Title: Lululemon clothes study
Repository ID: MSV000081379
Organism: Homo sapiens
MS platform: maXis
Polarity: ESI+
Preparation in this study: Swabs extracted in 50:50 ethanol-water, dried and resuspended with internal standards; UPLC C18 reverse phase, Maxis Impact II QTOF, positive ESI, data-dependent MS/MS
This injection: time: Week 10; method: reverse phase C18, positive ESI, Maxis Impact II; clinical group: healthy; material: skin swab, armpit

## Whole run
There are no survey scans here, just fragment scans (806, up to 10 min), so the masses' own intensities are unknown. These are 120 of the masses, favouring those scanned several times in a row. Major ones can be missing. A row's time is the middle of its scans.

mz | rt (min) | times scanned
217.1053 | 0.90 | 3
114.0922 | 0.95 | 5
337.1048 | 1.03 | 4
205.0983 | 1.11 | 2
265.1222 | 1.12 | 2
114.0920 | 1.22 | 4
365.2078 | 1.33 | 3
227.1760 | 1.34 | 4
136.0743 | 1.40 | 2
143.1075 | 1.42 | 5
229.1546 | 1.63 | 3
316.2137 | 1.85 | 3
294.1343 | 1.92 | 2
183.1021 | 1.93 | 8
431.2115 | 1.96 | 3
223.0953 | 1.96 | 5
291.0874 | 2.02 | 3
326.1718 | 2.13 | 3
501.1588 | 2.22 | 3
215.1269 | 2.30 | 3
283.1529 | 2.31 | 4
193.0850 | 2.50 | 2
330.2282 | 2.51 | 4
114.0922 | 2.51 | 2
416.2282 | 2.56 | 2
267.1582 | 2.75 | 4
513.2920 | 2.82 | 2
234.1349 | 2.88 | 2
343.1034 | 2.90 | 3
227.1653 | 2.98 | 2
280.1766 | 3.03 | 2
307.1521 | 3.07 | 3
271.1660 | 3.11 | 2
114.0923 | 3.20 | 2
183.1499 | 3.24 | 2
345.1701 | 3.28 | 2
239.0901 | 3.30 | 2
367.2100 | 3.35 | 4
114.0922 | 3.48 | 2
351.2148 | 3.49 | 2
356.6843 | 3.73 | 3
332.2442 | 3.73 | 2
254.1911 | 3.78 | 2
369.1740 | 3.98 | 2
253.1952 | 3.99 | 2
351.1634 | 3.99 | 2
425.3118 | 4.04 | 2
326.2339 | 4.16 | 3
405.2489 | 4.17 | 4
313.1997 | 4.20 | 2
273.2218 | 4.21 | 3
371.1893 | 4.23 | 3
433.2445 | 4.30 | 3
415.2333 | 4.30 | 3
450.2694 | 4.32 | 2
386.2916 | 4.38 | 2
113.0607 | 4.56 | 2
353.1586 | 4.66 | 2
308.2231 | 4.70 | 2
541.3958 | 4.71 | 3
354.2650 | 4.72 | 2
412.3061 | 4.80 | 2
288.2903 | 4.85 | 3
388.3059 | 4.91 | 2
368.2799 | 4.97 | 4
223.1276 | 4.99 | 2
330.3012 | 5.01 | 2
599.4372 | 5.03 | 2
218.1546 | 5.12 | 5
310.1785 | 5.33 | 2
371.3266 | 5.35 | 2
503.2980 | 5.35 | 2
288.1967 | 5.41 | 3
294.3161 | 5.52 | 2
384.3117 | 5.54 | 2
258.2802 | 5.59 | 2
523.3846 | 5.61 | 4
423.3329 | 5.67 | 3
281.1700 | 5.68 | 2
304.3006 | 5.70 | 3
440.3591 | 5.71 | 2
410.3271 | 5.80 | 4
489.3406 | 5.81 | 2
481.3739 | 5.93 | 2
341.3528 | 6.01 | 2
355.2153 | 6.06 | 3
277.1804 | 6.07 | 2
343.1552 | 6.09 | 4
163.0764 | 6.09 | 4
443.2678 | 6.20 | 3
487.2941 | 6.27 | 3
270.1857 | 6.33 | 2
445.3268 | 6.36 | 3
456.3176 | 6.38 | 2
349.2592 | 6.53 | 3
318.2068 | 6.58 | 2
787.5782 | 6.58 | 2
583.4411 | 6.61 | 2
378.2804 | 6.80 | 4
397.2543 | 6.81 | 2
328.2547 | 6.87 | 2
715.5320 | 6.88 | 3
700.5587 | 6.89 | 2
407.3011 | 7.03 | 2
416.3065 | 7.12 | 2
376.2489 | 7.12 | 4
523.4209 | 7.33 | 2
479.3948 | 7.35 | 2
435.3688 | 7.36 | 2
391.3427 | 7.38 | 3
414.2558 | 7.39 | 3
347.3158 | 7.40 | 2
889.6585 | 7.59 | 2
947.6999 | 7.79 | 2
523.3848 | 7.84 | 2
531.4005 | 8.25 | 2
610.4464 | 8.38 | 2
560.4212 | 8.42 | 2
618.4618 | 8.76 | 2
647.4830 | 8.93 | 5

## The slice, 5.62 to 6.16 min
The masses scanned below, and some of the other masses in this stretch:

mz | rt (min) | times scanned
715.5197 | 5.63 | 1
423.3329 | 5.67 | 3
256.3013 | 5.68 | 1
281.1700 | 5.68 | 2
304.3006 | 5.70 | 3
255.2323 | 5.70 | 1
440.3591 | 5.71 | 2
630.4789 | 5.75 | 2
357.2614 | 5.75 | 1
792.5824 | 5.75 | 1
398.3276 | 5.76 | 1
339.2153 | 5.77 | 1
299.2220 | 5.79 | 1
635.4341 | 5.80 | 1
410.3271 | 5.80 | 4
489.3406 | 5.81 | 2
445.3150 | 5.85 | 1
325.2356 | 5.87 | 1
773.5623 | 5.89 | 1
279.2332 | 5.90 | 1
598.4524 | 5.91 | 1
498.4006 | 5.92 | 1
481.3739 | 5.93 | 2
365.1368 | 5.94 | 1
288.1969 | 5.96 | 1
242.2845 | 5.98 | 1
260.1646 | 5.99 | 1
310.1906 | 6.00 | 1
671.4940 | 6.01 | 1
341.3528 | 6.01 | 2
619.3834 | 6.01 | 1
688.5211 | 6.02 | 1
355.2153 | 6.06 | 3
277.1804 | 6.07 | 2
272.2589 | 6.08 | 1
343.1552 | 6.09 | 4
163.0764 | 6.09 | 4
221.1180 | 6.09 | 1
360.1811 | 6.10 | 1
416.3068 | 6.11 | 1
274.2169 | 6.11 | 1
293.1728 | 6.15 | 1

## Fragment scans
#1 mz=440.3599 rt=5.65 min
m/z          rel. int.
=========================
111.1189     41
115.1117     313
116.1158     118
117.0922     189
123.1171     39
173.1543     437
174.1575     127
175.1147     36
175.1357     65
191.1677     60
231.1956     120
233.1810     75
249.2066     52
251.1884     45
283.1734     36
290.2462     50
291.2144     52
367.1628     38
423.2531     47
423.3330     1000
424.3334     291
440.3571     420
Ion C22H50NO7+, likely [M+NH4]+ of C22H46O7; structure open. A better scan would help confirm this. Estimated probability 0.71.
Structure candidates for C22H46O7 [M+NH4]+, most likely first: CCCCOCC(C)OCC(C)OCC(C)OCC(C)OCC(C)OCC(C)O, p=0.30; CCCCOC(C)COC(C)COC(C)COC(C)COC(C)COC(C)CO, p=0.13; CC(C)COC(C)COC(C)COC(C)COC(C)COC(C)COC(C)CO, p=0.06; not listed, p=0.51
Annotated peaks: m/z 440.3571 C22H50NO7+ (precursor); m/z 423.3330 C22H47O7+ (NH3 lost); m/z 251.1884 C12H27O5+; m/z 249.2066 C13H29O4+; m/z 231.1956 C13H27O3+; m/z 173.1543 C10H21O2+; m/z 117.0922 C6H13O2+; m/z 115.1117 C7H15O+

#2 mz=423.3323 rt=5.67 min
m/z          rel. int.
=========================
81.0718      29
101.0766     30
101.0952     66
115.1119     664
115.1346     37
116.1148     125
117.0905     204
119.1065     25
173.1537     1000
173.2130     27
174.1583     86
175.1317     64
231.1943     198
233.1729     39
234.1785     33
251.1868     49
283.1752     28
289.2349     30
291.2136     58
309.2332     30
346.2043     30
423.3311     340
Elutes with scan 1, and together they fit one molecule, C22H46O7, as [M+NH4]+ there and [M+H]+ here. That would make the ion C22H47O7+.
Structure candidates for C22H46O7 [M+H]+, most likely first: CC(C)COC(C)COC(C)COC(C)COC(C)COC(C)COC(C)CO, p=0.23; CCCCOCC(C)OCC(C)OCC(C)OCC(C)OCC(C)OCC(C)O, p=0.23; CCCCOC(C)COC(C)COC(C)COC(C)COC(C)COC(C)CO, p=0.15; not listed, p=0.39
Annotated peaks: m/z 423.3311 C22H47O7+ (precursor); m/z 291.2136 C15H31O5+; m/z 251.1868 C12H27O5+; m/z 231.1943 C13H27O3+; m/z 175.1317 C9H19O3+; m/z 173.1537 C10H21O2+; m/z 117.0905 C6H13O2+; m/z 115.1119 C7H15O+; m/z 101.0952 C6H13O+

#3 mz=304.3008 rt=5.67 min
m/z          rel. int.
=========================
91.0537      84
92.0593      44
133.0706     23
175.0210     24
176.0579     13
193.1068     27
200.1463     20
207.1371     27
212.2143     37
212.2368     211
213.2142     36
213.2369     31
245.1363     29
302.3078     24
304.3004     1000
Tentatively Benzododecinium, CCCCCCCCCCCC[N+](C)(C)Cc1ccccc1 or a related isomer (C21H38N, [M]+).

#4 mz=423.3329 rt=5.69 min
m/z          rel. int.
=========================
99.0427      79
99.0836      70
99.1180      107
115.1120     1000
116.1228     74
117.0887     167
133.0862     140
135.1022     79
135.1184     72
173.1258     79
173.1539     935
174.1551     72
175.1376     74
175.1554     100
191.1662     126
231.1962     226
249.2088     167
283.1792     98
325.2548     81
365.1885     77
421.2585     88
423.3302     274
Comes out with scan 1, and the two masses fit one molecule, C22H46O7, as [M+NH4]+ there and [M+H]+ here. That would make the ion C22H47O7+.
Structure candidates for C22H46O7 [M+H]+, most likely first: CC(C)COC(C)COC(C)COC(C)COC(C)COC(C)COC(C)CO, p=0.21; CCCCOCC(C)OCC(C)OCC(C)OCC(C)OCC(C)OCC(C)O, p=0.21; CCCCOC(C)COC(C)COC(C)COC(C)COC(C)COC(C)CO, p=0.13; not listed, p=0.45
Annotated peaks: m/z 423.3302 C22H47O7+ (precursor); m/z 249.2088 C13H29O4+; m/z 231.1962 C13H27O3+; m/z 191.1662 C10H23O3+; m/z 173.1539 C10H21O2+; m/z 135.1184 C10H15+; m/z 135.1022 C6H15O3+; m/z 133.0862 C6H13O3+; m/z 115.1120 C7H15O+; m/z 99.1180 C7H15+; m/z 99.0427 C5H7O2+

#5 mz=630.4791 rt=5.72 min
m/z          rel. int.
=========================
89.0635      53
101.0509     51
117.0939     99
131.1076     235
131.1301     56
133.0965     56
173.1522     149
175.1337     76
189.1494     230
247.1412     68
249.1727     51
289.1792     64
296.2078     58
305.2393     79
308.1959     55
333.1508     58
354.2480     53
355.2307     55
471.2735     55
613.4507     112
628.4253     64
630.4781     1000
Ion formula probably C31H68NO11+. Another ion of the same compound would help confirm this. Estimated probability 0.58.
Annotated peaks: m/z 630.4781 C31H68NO11+ (precursor); m/z 613.4507 C31H65O11+ (NH3 lost); m/z 355.2307 C16H35O8+; m/z 354.2480 C16H36NO7+; m/z 296.2078 C13H30NO6+; m/z 289.1792 C18H25O3+; m/z 189.1494 C10H21O3+; m/z 175.1337 C9H19O3+; m/z 173.1522 C10H21O2+; m/z 131.1076 C7H15O2+

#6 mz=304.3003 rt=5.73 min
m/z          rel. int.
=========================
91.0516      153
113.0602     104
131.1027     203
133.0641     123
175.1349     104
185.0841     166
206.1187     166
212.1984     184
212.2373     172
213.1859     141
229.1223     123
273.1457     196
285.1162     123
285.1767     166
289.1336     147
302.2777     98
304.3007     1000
Ion formula probably C21H38N+. Some main peaks are unassigned, so the spectrum may be mixed.

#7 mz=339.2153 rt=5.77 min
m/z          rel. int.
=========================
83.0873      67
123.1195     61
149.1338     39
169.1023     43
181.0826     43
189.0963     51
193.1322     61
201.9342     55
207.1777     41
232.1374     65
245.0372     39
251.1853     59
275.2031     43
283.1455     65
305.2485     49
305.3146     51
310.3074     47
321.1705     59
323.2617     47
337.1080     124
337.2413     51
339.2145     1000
Low-mass fragments fit 149.1338 C11H17+, 83.0873 C6H11+.

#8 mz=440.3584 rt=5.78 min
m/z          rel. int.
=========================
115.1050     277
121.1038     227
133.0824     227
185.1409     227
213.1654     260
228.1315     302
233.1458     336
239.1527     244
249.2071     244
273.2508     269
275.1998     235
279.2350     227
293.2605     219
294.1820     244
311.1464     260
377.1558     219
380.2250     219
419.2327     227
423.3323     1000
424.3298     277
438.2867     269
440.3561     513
Ion formula probably C22H50NO7+. A better scan would help confirm this. Some main peaks are unassigned, so the spectrum may be mixed.

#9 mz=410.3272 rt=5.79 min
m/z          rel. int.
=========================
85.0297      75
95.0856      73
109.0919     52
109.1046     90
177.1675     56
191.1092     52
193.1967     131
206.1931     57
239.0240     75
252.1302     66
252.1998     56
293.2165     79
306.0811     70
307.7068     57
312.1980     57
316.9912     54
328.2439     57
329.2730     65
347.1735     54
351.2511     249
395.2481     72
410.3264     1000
Ion formula probably C24H44NO4+. A better scan would help confirm this.

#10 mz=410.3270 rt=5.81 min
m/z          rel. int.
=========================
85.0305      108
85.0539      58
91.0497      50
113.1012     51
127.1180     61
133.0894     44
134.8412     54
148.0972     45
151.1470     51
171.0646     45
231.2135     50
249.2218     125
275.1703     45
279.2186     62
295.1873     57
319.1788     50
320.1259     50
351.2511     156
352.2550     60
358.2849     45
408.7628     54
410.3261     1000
Ion formula probably C24H44NO4+.

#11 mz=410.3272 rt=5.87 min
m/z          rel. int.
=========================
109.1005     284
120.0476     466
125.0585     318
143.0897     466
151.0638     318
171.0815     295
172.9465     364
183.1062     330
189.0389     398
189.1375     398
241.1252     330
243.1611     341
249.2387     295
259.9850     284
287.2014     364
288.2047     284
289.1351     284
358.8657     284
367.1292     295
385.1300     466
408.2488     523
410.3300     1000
Ion formula probably C24H44NO4+. A better scan would help confirm this. Some main peaks are unassigned, so the spectrum may be mixed.

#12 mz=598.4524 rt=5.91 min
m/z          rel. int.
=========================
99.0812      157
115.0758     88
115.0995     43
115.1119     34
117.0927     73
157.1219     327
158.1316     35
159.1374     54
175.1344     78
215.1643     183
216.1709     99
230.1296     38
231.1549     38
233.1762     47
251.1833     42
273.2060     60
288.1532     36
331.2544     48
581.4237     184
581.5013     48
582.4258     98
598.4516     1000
Ion formula C30H64NO10+; adduct and structure open. Estimated probability 0.99.
Annotated peaks: m/z 598.4516 C30H64NO10+ (precursor); m/z 582.4258 C29H60NO10+ (CH4 lost); m/z 581.4237 C30H61O10+ (NH3 lost); m/z 273.2060 C15H29O4+; m/z 251.1833 C12H27O5+; m/z 233.1762 C12H25O4+; m/z 215.1643 C12H23O3+; m/z 175.1344 C9H19O3+; m/z 159.1374 C9H19O2+; m/z 157.1219 C9H17O2+; m/z 117.0927 C6H13O2+; m/z 115.1119 C7H15O+; m/z 115.0758 C6H11O2+; m/z 99.0812 C6H11O+

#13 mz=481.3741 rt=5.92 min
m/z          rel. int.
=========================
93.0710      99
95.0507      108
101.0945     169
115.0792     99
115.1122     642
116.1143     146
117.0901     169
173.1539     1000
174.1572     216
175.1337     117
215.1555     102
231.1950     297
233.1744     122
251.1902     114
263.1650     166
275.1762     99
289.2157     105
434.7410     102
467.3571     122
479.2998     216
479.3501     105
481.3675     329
Ion C25H53O8+, likely [M+H]+ of C25H52O8; structure open. Estimated probability 0.92. Likely class: Organooxygen compounds. A better scan would help confirm this.
Structure candidates for C25H52O8 [M+H]+, most likely first: CCCCOCC(C)OCC(C)OCC(C)OCC(C)OCC(C)OCC(C)OCC(C)O, p=0.14; CC(C)COC(C)COC(C)COC(C)COC(C)COC(C)COC(C)COC(C)CO, p=0.13; CCCCOC(C)COC(C)COC(C)COC(C)COC(C)COC(C)COC(C)CO, p=0.05; CCC(C)OCC(C)OCC(C)OCC(C)OCC(C)OCC(C)OCC(C)OCC(C)O, p=0.04; not listed, p=0.64
Annotated peaks: m/z 467.3571 C24H51O8+ (CH2 lost); m/z 263.1650 C16H23O3+; m/z 233.1744 C12H25O4+; m/z 231.1950 C13H27O3+; m/z 175.1337 C9H19O3+; m/z 173.1539 C10H21O2+; m/z 117.0901 C6H13O2+; m/z 115.1122 C7H15O+; m/z 101.0945 C6H13O+; m/z 95.0507 C6H7O+; m/z 93.0710 C7H9+

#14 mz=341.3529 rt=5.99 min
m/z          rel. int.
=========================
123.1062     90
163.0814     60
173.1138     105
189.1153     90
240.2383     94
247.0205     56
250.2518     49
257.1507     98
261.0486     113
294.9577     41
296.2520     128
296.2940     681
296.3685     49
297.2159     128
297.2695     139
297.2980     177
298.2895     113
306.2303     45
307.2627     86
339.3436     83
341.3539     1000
Ion formula C21H45N2O+; adduct and structure open. A better scan would help confirm this.

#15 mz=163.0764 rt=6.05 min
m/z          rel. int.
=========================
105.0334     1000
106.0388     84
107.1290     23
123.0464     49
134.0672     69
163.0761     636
Ion formula probably C10H11O2+. Possibly formed in the source. Estimated probability 0.64.
Annotated peaks: m/z 163.0761 C10H11O2+ (precursor); m/z 105.0334 C7H5O+ (C3H6O lost)

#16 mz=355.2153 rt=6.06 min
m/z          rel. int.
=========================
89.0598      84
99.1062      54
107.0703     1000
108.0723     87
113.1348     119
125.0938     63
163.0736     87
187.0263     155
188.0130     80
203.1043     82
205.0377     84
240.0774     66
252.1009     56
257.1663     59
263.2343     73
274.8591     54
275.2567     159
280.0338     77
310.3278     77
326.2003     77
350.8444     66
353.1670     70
[M+H]+ of C16H34O6S; probably 2-(2-dodecoxyethoxy)ethyl hydrogen sulfate, CCCCCCCCCCCCOCCOCCOS(=O)(=O)O or a near isomer. Estimated probability 0.71. Likely class: Organic sulfuric acids and derivatives. A better scan would help confirm this.
Annotated peaks: m/z 275.2567 C16H35O3+ (SO3 lost); m/z 187.0263 C4H11O6S+; m/z 163.0736 C10H11O2+; m/z 107.0703 C4H11O3+; m/z 89.0598 C4H9O2+

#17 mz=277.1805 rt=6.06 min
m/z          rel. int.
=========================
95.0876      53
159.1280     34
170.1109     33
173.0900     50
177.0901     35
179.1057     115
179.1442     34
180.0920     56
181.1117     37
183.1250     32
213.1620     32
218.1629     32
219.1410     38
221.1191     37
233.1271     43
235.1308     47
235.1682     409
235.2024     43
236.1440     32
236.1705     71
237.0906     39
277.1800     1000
Ion formula probably C17H25O3+. Estimated probability 0.63.
Annotated peaks: m/z 277.1800 C17H25O3+ (precursor); m/z 235.1682 C15H23O2+ (C2H2O lost); m/z 235.1308 C14H19O3+ (C3H6 lost); m/z 221.1191 C13H17O3+ (C4H8 lost); m/z 213.1620 C16H21+ (CH2O2 + H2O lost); m/z 179.1442 C12H19O+ (C5H6O2 lost); m/z 179.1057 C11H15O2+ (C6H10O lost); m/z 177.0901 C11H13O2+

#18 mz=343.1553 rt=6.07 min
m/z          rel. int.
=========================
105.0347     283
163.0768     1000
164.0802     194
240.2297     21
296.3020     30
[M+H]+ of C20H22O5; best candidate, uncertain: Di(propylene glycol) dibenzoate, CC(COCC(C)OC(=O)c1ccccc1)OC(=O)c1ccccc1. Estimated probability 0.61.
Structure candidates for C20H22O5 [M+H]+, most likely first: Di(propylene glycol) dibenzoate, CC(COCC(C)OC(=O)c1ccccc1)OC(=O)c1ccccc1, p=0.61; 2-(2-benzoyloxypropoxy)propyl benzoate, CC(COC(=O)c1ccccc1)OCC(C)OC(=O)c1ccccc1, p=0.11; 3-(3-benzoyloxypropoxy)propyl benzoate, O=C(OCCCOCCCOC(=O)c1ccccc1)c1ccccc1, p=0.10; 2-(1-benzoyloxypropan-2-yloxy)propyl benzoate, CC(COC(=O)c1ccccc1)OC(C)COC(=O)c1ccccc1, p=0.09; not listed, p=0.09
Annotated peaks: m/z 163.0768 C10H11O2+; m/z 105.0347 C7H5O+

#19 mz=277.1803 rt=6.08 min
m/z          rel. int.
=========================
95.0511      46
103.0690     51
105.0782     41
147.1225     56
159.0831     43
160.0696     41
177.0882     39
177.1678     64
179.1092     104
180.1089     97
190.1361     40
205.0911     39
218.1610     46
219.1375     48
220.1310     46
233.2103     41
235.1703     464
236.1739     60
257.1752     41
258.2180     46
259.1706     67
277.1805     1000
Ion formula probably C17H25O3+. Estimated probability 0.60.
Annotated peaks: m/z 277.1805 C17H25O3+ (precursor); m/z 259.1706 C17H23O2+ (H2O lost); m/z 235.1703 C15H23O2+ (C2H2O lost); m/z 219.1375 C14H19O2+ (C3H6O lost)

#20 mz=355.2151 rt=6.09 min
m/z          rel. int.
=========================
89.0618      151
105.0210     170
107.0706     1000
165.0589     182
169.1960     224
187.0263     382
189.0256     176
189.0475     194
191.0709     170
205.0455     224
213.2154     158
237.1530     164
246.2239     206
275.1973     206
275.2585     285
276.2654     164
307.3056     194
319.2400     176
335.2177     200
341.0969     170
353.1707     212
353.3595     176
Ion formula probably C16H35O6S+. Some main peaks are unassigned, so the spectrum may be mixed.

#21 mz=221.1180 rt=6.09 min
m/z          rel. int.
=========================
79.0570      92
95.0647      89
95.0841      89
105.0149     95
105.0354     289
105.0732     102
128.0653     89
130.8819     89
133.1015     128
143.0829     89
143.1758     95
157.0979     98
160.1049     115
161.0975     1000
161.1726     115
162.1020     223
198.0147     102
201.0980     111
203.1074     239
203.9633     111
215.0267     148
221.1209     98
Ion formula probably C13H17O3+. Estimated probability 0.74.
Annotated peaks: m/z 203.1074 C13H15O2+ (H2O lost); m/z 161.0975 C11H13O+ (C2H4O2 lost); m/z 133.1015 C10H13+ (C3H4O3 lost); m/z 105.0354 C7H5O+; m/z 95.0841 C7H11+

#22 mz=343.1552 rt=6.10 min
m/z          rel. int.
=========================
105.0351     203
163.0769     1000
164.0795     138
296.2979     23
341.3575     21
[M+H]+ of C20H22O5; best candidate, uncertain: Di(propylene glycol) dibenzoate, CC(COCC(C)OC(=O)c1ccccc1)OC(=O)c1ccccc1. Estimated probability 0.61.
Structure candidates for C20H22O5 [M+H]+, most likely first: Di(propylene glycol) dibenzoate, CC(COCC(C)OC(=O)c1ccccc1)OC(=O)c1ccccc1, p=0.61; 2-(2-benzoyloxypropoxy)propyl benzoate, CC(COC(=O)c1ccccc1)OCC(C)OC(=O)c1ccccc1, p=0.11; 3-(3-benzoyloxypropoxy)propyl benzoate, O=C(OCCCOCCCOC(=O)c1ccccc1)c1ccccc1, p=0.10; 2-(1-benzoyloxypropan-2-yloxy)propyl benzoate, CC(COC(=O)c1ccccc1)OC(C)COC(=O)c1ccccc1, p=0.09; not listed, p=0.09
Annotated peaks: m/z 163.0769 C10H11O2+; m/z 105.0351 C7H5O+

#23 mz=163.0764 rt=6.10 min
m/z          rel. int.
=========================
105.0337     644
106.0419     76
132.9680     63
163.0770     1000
Ion formula probably C10H11O2+. Possibly formed in the source. Estimated probability 0.83.
Annotated peaks: m/z 163.0770 C10H11O2+ (precursor); m/z 105.0337 C7H5O+ (C3H6O lost)

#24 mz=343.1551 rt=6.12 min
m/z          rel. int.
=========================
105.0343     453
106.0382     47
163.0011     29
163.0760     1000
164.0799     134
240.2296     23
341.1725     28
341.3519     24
[M+H]+ of C20H22O5; best candidate, uncertain: Di(propylene glycol) dibenzoate, CC(COCC(C)OC(=O)c1ccccc1)OC(=O)c1ccccc1. Estimated probability 0.60. Likely class: Benzene and substituted derivatives.
Structure candidates for C20H22O5 [M+H]+, most likely first: Di(propylene glycol) dibenzoate, CC(COCC(C)OC(=O)c1ccccc1)OC(=O)c1ccccc1, p=0.60; 2-(2-benzoyloxypropoxy)propyl benzoate, CC(COC(=O)c1ccccc1)OCC(C)OC(=O)c1ccccc1, p=0.11; 3-(3-benzoyloxypropoxy)propyl benzoate, O=C(OCCCOCCCOC(=O)c1ccccc1)c1ccccc1, p=0.10; 2-(1-benzoyloxypropan-2-yloxy)propyl benzoate, CC(COC(=O)c1ccccc1)OC(C)COC(=O)c1ccccc1, p=0.09; not listed, p=0.10
Annotated peaks: m/z 163.0760 C10H11O2+; m/z 105.0343 C7H5O+

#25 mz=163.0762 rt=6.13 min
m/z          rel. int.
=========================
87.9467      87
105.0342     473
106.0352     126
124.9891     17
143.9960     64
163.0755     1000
Ion formula probably C10H11O2+. Possibly formed in the source. Estimated probability 0.52.
Annotated peaks: m/z 163.0755 C10H11O2+ (precursor); m/z 105.0342 C7H5O+ (C3H6O lost)

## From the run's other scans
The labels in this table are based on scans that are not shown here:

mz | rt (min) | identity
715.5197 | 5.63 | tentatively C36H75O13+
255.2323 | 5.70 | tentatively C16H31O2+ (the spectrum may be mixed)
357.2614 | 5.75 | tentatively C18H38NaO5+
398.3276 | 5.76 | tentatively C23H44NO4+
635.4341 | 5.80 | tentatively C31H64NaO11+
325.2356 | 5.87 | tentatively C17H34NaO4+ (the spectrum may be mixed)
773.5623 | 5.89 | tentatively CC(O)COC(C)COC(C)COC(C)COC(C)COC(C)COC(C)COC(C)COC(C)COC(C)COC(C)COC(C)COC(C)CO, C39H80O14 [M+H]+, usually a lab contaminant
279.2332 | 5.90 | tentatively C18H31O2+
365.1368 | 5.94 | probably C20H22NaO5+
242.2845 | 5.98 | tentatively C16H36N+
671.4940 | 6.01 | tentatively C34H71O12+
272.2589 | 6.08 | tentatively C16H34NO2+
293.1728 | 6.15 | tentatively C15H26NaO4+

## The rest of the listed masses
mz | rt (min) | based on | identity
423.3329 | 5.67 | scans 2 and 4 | probably C22H46O7 [M+H]+
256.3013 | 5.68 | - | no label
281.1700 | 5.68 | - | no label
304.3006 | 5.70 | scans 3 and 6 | tentatively Benzododecinium or an isomer, C21H38N [M]+, usually a lab contaminant
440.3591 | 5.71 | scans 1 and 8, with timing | probably [M+NH4]+ of the molecule that gives 423.3329 (C22H46O7)
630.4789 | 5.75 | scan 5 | tentatively C31H68NO11+
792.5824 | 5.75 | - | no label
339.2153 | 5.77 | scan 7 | no label
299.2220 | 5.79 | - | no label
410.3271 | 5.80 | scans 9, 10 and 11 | tentatively C24H44NO4+
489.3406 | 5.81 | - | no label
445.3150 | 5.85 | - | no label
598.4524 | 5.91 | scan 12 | C30H64NO10+
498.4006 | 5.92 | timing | probably [M+NH4]+ of the molecule that gives 481.3739 (C25H52O8)
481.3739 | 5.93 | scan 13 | probably C25H52O8 [M+H]+
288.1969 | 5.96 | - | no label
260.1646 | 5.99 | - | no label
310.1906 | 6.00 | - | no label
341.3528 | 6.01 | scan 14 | probably C21H45N2O+
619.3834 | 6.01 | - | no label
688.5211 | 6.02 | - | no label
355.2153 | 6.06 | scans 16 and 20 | likely 2-(2-dodecoxyethoxy)ethyl hydrogen sulfate or an isomer, C16H34O6S [M+H]+, usually a lab contaminant
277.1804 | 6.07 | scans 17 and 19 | tentatively C17H25O3+
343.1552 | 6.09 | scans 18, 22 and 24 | tentatively Di(propylene glycol) dibenzoate, C20H22O5 [M+H]+, usually a lab contaminant
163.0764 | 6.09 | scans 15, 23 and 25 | tentatively C10H11O2+
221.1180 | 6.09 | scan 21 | tentatively C13H17O3+
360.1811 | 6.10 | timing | probably [M+NH4]+ of the molecule that gives 343.1552 (tentatively Di(propylene glycol) dibenzoate), usually a lab contaminant
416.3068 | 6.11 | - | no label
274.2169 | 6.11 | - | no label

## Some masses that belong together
- At 5.67 min, 2 masses probably come from one molecule, C22H46O7: 423.3329 [M+H]+ and 440.3591 [M+NH4]+.
- At 5.93 min, 2 masses probably come from one molecule, C25H52O8: 481.3739 [M+H]+ and 498.4006 [M+NH4]+.
- At 6.09 min, 2 masses probably come from one molecule, tentatively Di(propylene glycol) dibenzoate (C20H22O5), usually a lab contaminant: 343.1552 [M+H]+ and 360.1811 [M+NH4]+.